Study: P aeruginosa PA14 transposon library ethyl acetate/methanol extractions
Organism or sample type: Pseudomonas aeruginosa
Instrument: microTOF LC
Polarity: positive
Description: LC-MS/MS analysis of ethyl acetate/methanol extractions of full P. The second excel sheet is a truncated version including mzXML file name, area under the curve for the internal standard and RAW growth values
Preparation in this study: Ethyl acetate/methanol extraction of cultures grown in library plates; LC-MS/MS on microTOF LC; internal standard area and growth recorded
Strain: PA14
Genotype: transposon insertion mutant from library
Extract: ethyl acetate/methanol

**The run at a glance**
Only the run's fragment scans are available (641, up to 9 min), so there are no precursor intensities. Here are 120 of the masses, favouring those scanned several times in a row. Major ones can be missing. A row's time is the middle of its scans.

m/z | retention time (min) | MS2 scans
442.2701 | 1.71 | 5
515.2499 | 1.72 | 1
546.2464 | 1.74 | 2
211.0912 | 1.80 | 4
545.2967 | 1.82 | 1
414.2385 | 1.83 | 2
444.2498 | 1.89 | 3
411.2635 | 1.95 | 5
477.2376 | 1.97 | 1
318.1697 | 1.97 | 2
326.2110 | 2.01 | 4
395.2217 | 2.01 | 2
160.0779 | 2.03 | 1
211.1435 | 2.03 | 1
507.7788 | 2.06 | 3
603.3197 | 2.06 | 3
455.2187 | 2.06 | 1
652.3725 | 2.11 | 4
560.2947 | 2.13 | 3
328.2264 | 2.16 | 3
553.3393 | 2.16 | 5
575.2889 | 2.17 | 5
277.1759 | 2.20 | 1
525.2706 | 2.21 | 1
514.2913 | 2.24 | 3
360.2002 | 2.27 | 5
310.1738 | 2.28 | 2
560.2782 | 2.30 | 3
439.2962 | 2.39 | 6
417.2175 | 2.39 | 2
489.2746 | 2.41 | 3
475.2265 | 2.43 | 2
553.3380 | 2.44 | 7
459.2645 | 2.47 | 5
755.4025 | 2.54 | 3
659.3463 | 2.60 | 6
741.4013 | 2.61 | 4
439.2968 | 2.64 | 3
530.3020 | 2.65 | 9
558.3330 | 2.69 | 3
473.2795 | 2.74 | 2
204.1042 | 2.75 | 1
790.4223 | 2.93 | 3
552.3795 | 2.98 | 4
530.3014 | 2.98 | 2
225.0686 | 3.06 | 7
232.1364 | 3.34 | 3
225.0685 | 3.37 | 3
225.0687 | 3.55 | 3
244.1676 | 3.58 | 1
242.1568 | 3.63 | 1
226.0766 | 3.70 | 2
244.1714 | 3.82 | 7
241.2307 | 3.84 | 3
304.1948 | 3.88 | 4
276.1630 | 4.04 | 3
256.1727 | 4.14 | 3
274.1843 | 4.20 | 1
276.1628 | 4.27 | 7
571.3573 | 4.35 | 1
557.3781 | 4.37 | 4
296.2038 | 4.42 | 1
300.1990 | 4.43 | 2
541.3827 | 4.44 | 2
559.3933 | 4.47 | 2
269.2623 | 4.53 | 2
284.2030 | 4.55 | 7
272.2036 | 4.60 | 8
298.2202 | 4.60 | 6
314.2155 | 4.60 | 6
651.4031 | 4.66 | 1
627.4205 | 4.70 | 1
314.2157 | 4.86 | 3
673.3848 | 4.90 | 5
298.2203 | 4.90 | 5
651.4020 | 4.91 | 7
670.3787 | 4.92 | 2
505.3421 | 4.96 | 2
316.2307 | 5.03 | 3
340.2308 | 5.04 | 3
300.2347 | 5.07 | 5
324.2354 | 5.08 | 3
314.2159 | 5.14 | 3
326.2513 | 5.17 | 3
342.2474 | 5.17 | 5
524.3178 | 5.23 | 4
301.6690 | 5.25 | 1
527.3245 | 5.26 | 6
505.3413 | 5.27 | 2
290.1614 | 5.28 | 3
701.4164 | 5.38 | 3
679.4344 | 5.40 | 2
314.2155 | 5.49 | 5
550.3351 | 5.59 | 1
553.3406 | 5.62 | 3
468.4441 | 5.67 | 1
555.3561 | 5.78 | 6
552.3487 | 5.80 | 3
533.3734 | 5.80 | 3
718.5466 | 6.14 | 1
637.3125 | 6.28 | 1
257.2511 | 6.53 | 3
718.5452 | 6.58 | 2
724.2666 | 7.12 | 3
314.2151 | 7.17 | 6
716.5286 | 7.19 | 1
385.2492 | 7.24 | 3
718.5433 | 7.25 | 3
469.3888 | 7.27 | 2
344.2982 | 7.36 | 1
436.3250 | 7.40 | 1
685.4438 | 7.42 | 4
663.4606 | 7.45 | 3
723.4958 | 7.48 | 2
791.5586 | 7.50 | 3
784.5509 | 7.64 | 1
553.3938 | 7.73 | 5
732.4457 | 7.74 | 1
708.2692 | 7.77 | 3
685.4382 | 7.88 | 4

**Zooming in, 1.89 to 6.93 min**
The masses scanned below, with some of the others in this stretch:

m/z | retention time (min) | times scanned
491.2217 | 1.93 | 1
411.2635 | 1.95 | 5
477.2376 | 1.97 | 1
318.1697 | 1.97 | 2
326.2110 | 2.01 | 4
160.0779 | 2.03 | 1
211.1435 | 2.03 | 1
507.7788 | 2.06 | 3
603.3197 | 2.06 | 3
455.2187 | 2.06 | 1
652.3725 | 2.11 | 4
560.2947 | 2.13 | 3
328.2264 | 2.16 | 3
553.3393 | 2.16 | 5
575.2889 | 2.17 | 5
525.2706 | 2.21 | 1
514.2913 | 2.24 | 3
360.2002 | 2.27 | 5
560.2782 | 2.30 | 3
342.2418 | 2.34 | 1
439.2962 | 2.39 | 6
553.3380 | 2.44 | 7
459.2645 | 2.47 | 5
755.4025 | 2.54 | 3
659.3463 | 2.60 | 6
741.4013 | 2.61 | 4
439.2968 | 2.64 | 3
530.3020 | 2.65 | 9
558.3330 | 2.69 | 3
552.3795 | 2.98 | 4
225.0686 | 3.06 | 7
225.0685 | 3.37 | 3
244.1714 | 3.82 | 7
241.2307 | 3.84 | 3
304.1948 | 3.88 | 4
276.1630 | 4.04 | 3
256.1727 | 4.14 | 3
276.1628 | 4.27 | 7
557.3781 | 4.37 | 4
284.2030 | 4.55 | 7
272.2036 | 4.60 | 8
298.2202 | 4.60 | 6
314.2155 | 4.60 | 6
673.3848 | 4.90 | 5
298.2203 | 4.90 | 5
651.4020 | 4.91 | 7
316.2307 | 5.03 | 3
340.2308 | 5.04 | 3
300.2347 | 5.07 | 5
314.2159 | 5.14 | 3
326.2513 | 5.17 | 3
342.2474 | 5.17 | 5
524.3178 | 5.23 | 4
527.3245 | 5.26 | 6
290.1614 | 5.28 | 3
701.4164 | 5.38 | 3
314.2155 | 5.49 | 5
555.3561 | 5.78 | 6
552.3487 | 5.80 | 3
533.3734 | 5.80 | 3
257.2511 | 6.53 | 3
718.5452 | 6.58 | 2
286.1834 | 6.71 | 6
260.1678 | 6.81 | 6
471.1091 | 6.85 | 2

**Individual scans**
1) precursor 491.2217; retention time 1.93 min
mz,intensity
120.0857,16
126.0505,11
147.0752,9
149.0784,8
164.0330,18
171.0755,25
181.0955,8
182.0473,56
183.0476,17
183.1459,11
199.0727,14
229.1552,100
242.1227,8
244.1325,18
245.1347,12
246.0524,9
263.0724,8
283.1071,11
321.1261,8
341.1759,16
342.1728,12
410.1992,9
Likely formula C20H34N4O8S ([M+H]+, ion C20H35N4O8S+). This scan alone may not settle the call. (p = 0.85).
Annotated peaks:
120.0857 C5H14NS+
147.0752 C5H11N2O3+
164.0330 C8H6NO3+
171.0755 C7H11N2O3+
181.0955 C9H13N2O2+
182.0473 C5H12NO4S+
183.0476 C9H11O2S+
229.1552 C11H21N2O3+
244.1325 C15H18NO2+
283.1071 C8H19N4O5S+

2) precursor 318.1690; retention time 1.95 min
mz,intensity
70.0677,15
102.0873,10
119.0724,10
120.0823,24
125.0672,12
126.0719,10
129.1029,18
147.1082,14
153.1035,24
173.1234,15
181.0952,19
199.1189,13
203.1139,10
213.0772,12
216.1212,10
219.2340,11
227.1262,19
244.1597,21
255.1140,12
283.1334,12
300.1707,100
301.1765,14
Ion formula probably C18H24NO4+. This scan alone may not settle the call. Some main peaks are unassigned, so the spectrum may be mixed.

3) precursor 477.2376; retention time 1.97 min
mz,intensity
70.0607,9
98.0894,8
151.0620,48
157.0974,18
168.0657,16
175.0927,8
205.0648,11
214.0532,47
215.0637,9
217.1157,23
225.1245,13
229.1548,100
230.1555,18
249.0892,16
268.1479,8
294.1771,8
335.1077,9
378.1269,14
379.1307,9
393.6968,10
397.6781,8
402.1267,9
Likely formula C20H36N4O7S ([M+H]+, ion C20H37N4O7S+). This scan alone may not settle the call. (p = 0.82).
Candidates for C20H36N4O7S [M+H]+, with the chance of each:
CCC(C)C(NC(=O)C1CCCN1C(=O)C(CCS(C)=O)NC(=O)C(N)C(C)O)C(=O)O (in silico) (7%)
CC(C)CC(NC(=O)C1CCCN1C(=O)C(CCS(C)=O)NC(=O)C(N)C(C)O)C(=O)O (in silico) (3%)
not listed (90%)
Annotated peaks:
151.0620 C6H7N4O+
157.0974 C7H13N2O2+
168.0657 C8H10NO3+
214.0532 C9H12NO3S+
217.1157 C9H17N2O4+
229.1548 C11H21N2O3+
379.1307 C13H23N4O7S+ (loss of C7H14)

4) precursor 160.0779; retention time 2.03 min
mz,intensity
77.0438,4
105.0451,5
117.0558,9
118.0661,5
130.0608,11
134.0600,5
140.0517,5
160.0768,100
Ion formula probably C10H10NO+. This scan alone may not settle the call.

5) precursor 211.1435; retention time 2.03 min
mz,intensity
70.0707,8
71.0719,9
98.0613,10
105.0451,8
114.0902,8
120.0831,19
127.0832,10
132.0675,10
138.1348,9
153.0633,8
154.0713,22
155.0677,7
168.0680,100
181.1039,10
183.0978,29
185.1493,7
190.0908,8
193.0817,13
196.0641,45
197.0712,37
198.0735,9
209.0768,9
Ion formula probably C11H19N2O2+. This scan alone may not settle the call. Some main peaks are unassigned, so the spectrum may be mixed.

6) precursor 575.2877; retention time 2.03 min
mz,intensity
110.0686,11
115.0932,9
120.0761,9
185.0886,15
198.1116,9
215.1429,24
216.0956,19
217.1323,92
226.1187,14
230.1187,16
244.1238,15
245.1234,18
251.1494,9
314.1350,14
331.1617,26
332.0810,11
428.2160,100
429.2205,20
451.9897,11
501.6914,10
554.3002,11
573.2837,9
Likely NC(=O)CCC(NC(=O)C1CCCN1C(=O)C1CCCN1C(=O)C(N)Cc1ccccc1)C(=O)NC(CO)C(=O)O or a close isomer (C27H38N6O8, [M+H]+). (p = 0.71). Class: Polypeptides. This scan alone may not settle the call.
Annotated peaks:
120.0761 C3H10N3O2+
198.1116 C10H16NO3+
215.1429 C15H19O+
217.1323 C13H17N2O+
226.1187 C10H16N3O3+
230.1187 C14H16NO2+
244.1238 C5H18N5O6+
245.1234 C9H17N4O4+
332.0810 C10H14N5O8+

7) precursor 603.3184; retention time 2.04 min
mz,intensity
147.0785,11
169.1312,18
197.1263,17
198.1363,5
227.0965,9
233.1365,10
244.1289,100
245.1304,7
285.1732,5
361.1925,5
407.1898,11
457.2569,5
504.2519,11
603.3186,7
Ion formula probably C29H43N6O8+. This scan alone may not settle the call. (p = 0.66).
Candidates for C29H42N6O8 [M+H]+, with the chance of each:
CC(C)C(N)C(=O)N1CCCC1C(=O)NC(Cc1ccc(O)cc1)C(=O)N1CCCC1C(=O)NC(CCC(N)=O)C(=O)O (24%)
CC(C)C(NC(=O)C1CCCN1)C(=O)NC(Cc1ccc(O)cc1)C(=O)NC(CCC(N)=O)C(=O)N1CCCC1C(=O)O (in silico) (3%)
not listed (73%)
Annotated peaks:
227.0965 C5H15N4O6+
244.1289 C10H18N3O4+
285.1732 C16H21N4O+
457.2569 C23H33N6O4+ (loss of C6H10O4)
603.3186 C29H43N6O8+ precursor

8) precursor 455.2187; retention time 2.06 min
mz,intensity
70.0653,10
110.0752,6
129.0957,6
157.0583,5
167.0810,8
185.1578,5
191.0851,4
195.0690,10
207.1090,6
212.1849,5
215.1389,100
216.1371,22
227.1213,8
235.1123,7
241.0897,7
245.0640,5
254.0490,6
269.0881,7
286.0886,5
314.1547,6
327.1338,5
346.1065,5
Likely formula C20H30N4O8 ([M+H]+, ion C20H31N4O8+). This scan alone may not settle the call. (p = 0.85).
Candidates for C20H30N4O8 [M+H]+, with the chance of each:
CC(C)C(NC(=O)C1CCCN1C(=O)C(CCC(=O)O)NC(=O)C1CCC(=O)N1)C(=O)O (in silico) (13%)
not listed (87%)
Annotated peaks:
70.0653 C4H8N+
167.0810 C8H11N2O2+
191.0851 C15H11+
207.1090 C6H15N4O4+
215.1389 C10H19N2O3+
216.1371 C14H18NO+
227.1213 C7H19N2O6+
235.1123 C17H15O+
241.0897 C8H17O8+
269.0881 C10H13N4O5+ (loss of C10H18O3)
286.0886 C12H16NO7+ (loss of C8H15N3O)
314.1547 C10H24N3O8+ (loss of C10H7N)
327.1338 C18H19N2O4+

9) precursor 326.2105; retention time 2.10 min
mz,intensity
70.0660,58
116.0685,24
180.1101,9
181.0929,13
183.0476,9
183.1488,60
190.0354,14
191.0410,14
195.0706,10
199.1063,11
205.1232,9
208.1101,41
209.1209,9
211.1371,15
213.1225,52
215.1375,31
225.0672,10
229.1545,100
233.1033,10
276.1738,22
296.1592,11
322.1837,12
Ion formula probably C16H28N3O4+. (p = 0.58).
Candidates for C16H27N3O4 [M+H]+, with the chance of each:
Ile-Pro-Pro, CCC(C)C(N)C(=O)N1CCCC1C(=O)N1CCCC1C(=O)O (31%)
Leu-Pro-Pro, CC(C)CC(N)C(=O)N1CCCC1C(=O)N1CCCC1C(=O)O (8%)
Pro-Pro-Ile, CCC(C)C(NC(=O)C1CCCN1C(=O)C1CCCN1)C(=O)O (4%)
Pro-Ile-Pro, CCC(C)C(NC(=O)C1CCCN1)C(=O)N1CCCC1C(=O)O (4%)
not listed (53%)
Annotated peaks:
70.0660 C4H8N+
183.1488 C10H19N2O+ (loss of C6H9NO3)
199.1063 C9H15N2O3+ (loss of C7H13NO)
205.1232 C13H17O2+ (loss of C3H11N3O2)
213.1225 C10H17N2O3+ (loss of C6H11NO)
215.1375 C10H19N2O3+ (loss of C6H9NO)
229.1545 C11H21N2O3+ (loss of C5H7NO)
276.1738 C15H22N3O2+
296.1592 C14H22N3O4+ (loss of C2H6)

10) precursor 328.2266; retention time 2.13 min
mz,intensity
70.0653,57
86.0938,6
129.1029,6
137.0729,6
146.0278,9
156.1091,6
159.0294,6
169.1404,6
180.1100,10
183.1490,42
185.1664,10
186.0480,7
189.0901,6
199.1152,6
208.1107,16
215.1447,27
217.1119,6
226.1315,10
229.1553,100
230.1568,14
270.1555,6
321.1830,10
Ion formula probably C16H30N3O4+. This scan alone may not settle the call. (p = 0.86).
Candidates for C16H29N3O4 [M+H]+, with the chance of each:
Diprotin B, CC(C)CC(NC(=O)C1CCCN1C(=O)C(N)C(C)C)C(=O)O (18%)
CCC(C)C(NC(=O)C1CCCN1C(=O)C(N)C(C)C)C(=O)O (17%)
Ile-Pro-Val, CCC(C)C(N)C(=O)N1CCCC1C(=O)NC(C(=O)O)C(C)C (8%)
not listed (57%)
Annotated peaks:
70.0653 C4H8N+
129.1029 C6H13N2O+ (loss of C10H17NO3)
183.1490 C10H19N2O+ (loss of C6H11NO3)
185.1664 C10H21N2O+ (loss of C6H9NO3)
215.1447 C15H19O+
229.1553 C11H21N2O3+ (loss of C5H9NO)

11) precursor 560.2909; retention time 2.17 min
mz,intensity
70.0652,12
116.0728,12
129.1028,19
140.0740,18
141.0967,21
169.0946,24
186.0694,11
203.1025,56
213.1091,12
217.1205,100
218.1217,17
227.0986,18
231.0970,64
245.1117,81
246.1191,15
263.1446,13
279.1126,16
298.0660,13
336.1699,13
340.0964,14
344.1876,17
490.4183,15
Likely formula C24H41N5O10 ([M+H]+, ion C24H42N5O10+). This scan alone may not settle the call. (p = 0.82).
Candidates for C24H41N5O10 [M+H]+, with the chance of each:
CCC(C)C(NC(=O)C(CCC(=O)O)NC(=O)C(N)C(C)O)C(=O)N1CCCC1C(=O)NC(C(=O)O)C(C)O (in silico) (10%)
CC(C)CC(NC(=O)C(CCC(=O)O)NC(=O)C(N)C(C)O)C(=O)N1CCCC1C(=O)NC(C(=O)O)C(C)O (in silico) (6%)
not listed (84%)
Annotated peaks:
70.0652 C4H8N+
129.1028 C6H13N2O+
203.1025 C8H15N2O4+
213.1091 C6H17N2O6+
227.0986 C5H15N4O6+
231.0970 C9H15N2O5+
246.1191 C8H16N5O4+
263.1446 C19H19O+
279.1126 C17H15N2O2+
336.1699 C15H22N5O4+
340.0964 C10H18N3O10+
344.1876 C13H30NO9+

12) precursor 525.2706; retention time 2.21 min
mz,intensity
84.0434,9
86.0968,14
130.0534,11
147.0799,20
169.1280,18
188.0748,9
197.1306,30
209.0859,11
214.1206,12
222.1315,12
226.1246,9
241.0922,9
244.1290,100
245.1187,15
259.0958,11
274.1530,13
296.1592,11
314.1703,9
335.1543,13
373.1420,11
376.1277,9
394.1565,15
Likely formula C23H36N6O8 ([M+H]+, ion C23H37N6O8+). This scan alone may not settle the call. (p = 0.81).
Annotated peaks:
84.0434 C4H6NO+
86.0968 C5H12N+
147.0799 C10H11O+
209.0859 C5H13N4O5+
226.1246 C15H16NO+
244.1290 C10H18N3O4+
335.1543 C12H23N4O7+ (loss of C11H14N2O)
394.1565 C18H24N3O7+ (loss of C5H13N3O)

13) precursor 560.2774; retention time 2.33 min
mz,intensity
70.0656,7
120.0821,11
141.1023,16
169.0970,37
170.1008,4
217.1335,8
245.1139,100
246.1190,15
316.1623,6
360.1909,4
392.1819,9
Likely CC(N)C(=O)N1CCCC1C(=O)NC(Cc1ccccc1)C(=O)N1CCCC1C(=O)NC(CCC(=O)O)C(=O)O or a close isomer (C27H37N5O8, [M+H]+). (p = 0.76).
Annotated peaks:
70.0656 C4H8N+
120.0821 C8H10N+
141.1023 C7H13N2O+
169.0970 C8H13N2O2+
217.1335 C13H17N2O+
245.1139 C10H17N2O5+

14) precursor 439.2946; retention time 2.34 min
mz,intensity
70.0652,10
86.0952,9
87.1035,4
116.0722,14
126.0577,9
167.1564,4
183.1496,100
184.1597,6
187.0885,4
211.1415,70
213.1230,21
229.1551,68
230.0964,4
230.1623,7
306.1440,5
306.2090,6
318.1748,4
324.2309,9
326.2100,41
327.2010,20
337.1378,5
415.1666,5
Likely formula C22H38N4O5 ([M+H]+, ion C22H39N4O5+). This scan alone may not settle the call. (p = 0.82).
Candidates for C22H38N4O5 [M+H]+, with the chance of each:
CCC(C)C(N)C(=O)N1CCCC1C(=O)NC(CC(C)C)C(=O)N1CCCC1C(=O)O (in silico) (6%)
CC(C)CC(N)C(=O)N1CCCC1C(=O)NC(CC(C)C)C(=O)N1CCCC1C(=O)O (in silico) (5%)
CCC(C)C(NC(=O)C1CCCN1C(=O)C(N)CC(C)C)C(=O)N1CCCC1C(=O)O (in silico) (3%)
not listed (86%)
Annotated peaks:
70.0652 C4H8N+
86.0952 C5H12N+
116.0722 C5H10NO2+
183.1496 C10H19N2O+
187.0885 C11H11N2O+
211.1415 C6H19N4O4+
213.1230 C10H17N2O3+
229.1551 C11H21N2O3+
230.0964 C17H12N+
327.2010 C15H27N4O4+ (loss of C7H12O)

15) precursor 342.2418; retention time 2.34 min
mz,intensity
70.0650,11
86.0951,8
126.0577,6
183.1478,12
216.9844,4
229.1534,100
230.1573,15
Likely formula C17H31N3O4 ([M+H]+, ion C17H32N3O4+). This scan alone may not settle the call. (p = 0.72).
Candidates for C17H31N3O4 [M+H]+, with the chance of each:
diprotin A, CCC(C)C(N)C(=O)N1CCCC1C(=O)NC(C(=O)O)C(C)CC (22%)
Ile-Pro-Leu, CCC(C)C(N)C(=O)N1CCCC1C(=O)NC(CC(C)C)C(=O)O (4%)
Leu-Pro-Ile, CCC(C)C(NC(=O)C1CCCN1C(=O)C(N)CC(C)C)C(=O)O (3%)
not listed (71%)
Annotated peaks:
70.0650 C4H8N+
86.0951 C5H12N+
183.1478 C10H19N2O+ (loss of C7H13NO3)
229.1534 C11H21N2O3+ (loss of C6H11NO)

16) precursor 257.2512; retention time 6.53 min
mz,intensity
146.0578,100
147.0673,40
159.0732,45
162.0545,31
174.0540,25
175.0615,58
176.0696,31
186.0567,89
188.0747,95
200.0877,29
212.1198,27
Ion formula probably C16H33O2+. This scan alone may not settle the call. Some main peaks are unassigned, so the spectrum may be mixed.

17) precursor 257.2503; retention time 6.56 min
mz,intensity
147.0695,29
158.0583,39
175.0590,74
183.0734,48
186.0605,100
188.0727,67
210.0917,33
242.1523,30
Ion formula probably C16H33O2+. This scan alone may not settle the call. Some main peaks are unassigned, so the spectrum may be mixed.

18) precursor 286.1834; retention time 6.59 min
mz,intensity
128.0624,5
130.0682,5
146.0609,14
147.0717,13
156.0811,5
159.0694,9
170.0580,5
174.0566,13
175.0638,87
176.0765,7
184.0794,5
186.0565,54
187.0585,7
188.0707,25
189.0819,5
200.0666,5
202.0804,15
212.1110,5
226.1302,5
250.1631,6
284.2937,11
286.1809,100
Ion formula probably C18H24NO2+. (p = 0.57).
Candidates for C18H23NO2 [M+H]+, with the chance of each:
1-hydroxy-2-(non-1-en-1-yl)quinolin-4-one, CCCCCCCC=Cc1cc(=O)c2ccccc2n1O (38%)
not listed (62%)
Annotated peaks:
146.0609 C9H8NO+ (loss of C9H16O)
156.0811 C11H10N+ (loss of C7H14O2)
170.0580 C11H8NO+ (loss of C7H16O)
174.0566 C10H8NO2+ (loss of C8H16)
186.0565 C11H8NO2+ (loss of C7H16)
188.0707 C11H10NO2+ (loss of C7H14)
286.1809 C18H24NO2+ precursor

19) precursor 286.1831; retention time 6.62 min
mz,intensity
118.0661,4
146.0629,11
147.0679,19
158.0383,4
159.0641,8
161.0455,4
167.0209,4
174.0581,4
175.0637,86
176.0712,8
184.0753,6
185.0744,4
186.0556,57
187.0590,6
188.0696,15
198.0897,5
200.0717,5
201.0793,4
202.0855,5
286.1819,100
Probably not a sample metabolite as such: calcium adduct ion, CaC15H29NNa+. (p = 0.79)

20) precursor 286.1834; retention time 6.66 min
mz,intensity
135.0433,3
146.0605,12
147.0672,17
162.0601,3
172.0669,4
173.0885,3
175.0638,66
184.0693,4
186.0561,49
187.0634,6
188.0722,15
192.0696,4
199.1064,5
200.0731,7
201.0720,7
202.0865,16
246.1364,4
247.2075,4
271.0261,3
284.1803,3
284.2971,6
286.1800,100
Probably not a sample metabolite as such: calcium adduct ion, CaC15H29NNa+. (p = 0.79)

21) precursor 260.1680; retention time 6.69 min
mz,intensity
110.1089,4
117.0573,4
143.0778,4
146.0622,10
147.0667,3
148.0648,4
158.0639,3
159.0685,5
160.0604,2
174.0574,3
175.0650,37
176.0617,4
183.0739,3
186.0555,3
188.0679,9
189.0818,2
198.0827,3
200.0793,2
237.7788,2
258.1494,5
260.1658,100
Ion formula probably C16H22NO2+.

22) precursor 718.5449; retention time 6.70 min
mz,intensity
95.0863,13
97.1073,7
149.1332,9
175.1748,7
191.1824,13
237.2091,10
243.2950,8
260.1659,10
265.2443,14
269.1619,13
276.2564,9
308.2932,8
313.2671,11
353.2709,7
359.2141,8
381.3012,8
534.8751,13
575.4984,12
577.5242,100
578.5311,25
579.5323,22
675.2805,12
Likely formula C39H76NO8P ([M+H]+, ion C39H77NO8P+). (p = 0.82).
Annotated peaks:
95.0863 C7H11+
149.1332 C11H17+
260.1659 C16H22NO2+
308.2932 C20H38NO+
353.2709 C21H37O4+
381.3012 C23H41O4+
577.5242 C37H69O4+ (loss of C2H8NO4P)
578.5311 C33H73NO4P+ (loss of C6H4O4)

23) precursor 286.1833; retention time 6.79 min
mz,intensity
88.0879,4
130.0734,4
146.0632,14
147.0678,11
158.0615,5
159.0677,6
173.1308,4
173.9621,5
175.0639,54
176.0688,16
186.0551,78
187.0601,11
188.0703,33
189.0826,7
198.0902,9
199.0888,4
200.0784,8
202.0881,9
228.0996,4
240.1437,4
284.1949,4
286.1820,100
Probably not a sample metabolite as such: calcium adduct ion, CaC15H29NNa+. (p = 0.79)

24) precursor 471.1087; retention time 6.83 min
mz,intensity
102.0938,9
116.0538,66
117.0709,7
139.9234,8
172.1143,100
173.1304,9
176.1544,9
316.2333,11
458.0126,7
Ion formula probably C26H16N4NaO4+. Another ion of the same compound would help confirm this. Some main peaks are unassigned, so the spectrum may be mixed.

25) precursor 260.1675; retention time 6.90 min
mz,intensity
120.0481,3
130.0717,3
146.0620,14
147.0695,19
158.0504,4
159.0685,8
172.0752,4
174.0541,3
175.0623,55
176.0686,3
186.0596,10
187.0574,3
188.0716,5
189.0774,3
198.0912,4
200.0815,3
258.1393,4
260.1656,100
Tentatively 2-heptyl-3-hydroxy-4(1H)-Quinolone, CCCCCCCc1nc2ccccc2c(O)c1O (C16H21NO2, [M+H]+). (p = 0.53).
Candidates for C16H21NO2 [M+H]+, with the chance of each:
2-heptyl-3-hydroxy-4(1H)-Quinolone, CCCCCCCc1nc2ccccc2c(O)c1O (53%)
not listed (47%)
Annotated peaks:
172.0752 C11H10NO+ (loss of C5H12O)
174.0541 C10H8NO2+ (loss of C6H14)
188.0716 C11H10NO2+ (loss of C5H12)
198.0912 C13H12NO+
260.1656 C16H22NO2+ precursor

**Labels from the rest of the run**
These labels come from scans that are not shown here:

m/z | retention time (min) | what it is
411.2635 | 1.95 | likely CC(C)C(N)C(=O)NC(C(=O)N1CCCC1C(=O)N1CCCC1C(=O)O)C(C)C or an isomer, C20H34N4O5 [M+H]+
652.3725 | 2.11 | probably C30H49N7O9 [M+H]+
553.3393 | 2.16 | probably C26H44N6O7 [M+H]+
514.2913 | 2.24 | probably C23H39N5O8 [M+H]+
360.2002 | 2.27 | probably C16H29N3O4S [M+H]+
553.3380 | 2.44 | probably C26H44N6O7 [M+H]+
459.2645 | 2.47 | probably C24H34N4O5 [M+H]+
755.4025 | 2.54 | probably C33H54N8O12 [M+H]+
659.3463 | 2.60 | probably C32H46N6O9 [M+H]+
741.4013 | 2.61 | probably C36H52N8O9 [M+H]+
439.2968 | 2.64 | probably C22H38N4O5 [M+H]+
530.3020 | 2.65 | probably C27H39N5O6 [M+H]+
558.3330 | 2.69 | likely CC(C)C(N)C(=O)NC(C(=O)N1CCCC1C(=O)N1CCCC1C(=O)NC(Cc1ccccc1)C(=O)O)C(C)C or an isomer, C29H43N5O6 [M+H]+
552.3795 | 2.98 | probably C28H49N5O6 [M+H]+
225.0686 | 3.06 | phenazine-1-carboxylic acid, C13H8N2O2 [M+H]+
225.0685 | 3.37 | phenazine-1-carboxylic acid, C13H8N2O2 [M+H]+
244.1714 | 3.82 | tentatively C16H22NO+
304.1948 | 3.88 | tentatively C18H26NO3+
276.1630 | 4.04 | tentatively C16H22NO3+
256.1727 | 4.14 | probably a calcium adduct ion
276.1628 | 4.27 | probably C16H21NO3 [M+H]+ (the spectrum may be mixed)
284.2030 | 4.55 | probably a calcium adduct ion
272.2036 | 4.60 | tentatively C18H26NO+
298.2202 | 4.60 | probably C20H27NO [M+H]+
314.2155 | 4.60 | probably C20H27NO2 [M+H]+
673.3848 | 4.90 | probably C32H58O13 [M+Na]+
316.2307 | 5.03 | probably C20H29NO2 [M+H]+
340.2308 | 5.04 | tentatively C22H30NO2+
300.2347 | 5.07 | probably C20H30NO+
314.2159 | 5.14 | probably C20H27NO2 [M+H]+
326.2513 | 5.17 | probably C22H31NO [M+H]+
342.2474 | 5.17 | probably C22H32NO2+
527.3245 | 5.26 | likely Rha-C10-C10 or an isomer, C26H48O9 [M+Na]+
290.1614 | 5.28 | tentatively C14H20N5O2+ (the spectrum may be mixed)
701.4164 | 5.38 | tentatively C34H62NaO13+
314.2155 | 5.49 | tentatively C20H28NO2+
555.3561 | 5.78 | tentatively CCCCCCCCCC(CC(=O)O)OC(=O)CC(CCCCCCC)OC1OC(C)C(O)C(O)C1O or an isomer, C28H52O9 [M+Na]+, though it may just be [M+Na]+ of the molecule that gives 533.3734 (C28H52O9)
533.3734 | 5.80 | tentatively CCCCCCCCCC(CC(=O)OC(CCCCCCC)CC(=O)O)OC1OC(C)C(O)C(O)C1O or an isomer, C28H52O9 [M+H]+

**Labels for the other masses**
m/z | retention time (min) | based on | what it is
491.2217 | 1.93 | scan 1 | probably C20H34N4O8S [M+H]+
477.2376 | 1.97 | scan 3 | probably C20H36N4O7S [M+H]+
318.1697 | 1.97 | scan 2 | tentatively C18H24NO4+ (the spectrum may be mixed)
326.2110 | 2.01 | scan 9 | tentatively C16H28N3O4+
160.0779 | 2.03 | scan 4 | tentatively C10H10NO+
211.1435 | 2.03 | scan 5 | tentatively C11H19N2O2+ (the spectrum may be mixed)
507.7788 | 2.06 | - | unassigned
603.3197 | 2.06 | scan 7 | tentatively C29H43N6O8+
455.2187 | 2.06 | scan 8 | probably C20H30N4O8 [M+H]+
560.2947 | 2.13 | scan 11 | probably C24H41N5O10 [M+H]+
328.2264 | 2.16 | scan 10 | tentatively C16H30N3O4+
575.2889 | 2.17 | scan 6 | likely NC(=O)CCC(NC(=O)C1CCCN1C(=O)C1CCCN1C(=O)C(N)Cc1ccccc1)C(=O)NC(CO)C(=O)O or an isomer, C27H38N6O8 [M+H]+
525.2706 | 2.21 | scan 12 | probably C23H36N6O8 [M+H]+
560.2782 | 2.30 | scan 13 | likely CC(N)C(=O)N1CCCC1C(=O)NC(Cc1ccccc1)C(=O)N1CCCC1C(=O)NC(CCC(=O)O)C(=O)O or an isomer, C27H37N5O8 [M+H]+
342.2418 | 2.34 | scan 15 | probably C17H31N3O4 [M+H]+
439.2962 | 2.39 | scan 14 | probably C22H38N4O5 [M+H]+
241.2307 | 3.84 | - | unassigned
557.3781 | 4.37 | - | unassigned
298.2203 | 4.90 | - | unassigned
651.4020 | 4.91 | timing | probably [M+H]+ of the molecule that gives 673.3848 (C32H58O13)
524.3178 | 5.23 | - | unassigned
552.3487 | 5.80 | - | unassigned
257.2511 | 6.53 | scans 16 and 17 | tentatively C16H33O2+ (the spectrum may be mixed)
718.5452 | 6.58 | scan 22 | probably C39H76NO8P [M+H]+
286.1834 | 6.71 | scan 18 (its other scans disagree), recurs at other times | tentatively C18H24NO2+ (perhaps background, or a peak's tail)
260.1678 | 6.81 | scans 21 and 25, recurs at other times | tentatively 2-heptyl-3-hydroxy-4(1H)-Quinolone, C16H21NO2 [M+H]+ (perhaps background, or a peak's tail)
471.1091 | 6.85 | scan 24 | tentatively C26H16N4NaO4+ (the spectrum may be mixed)

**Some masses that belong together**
- At 4.90 min, 2 masses probably come from one molecule, C32H58O13: 673.3848 [M+Na]+ and 651.4020 [M+H]+.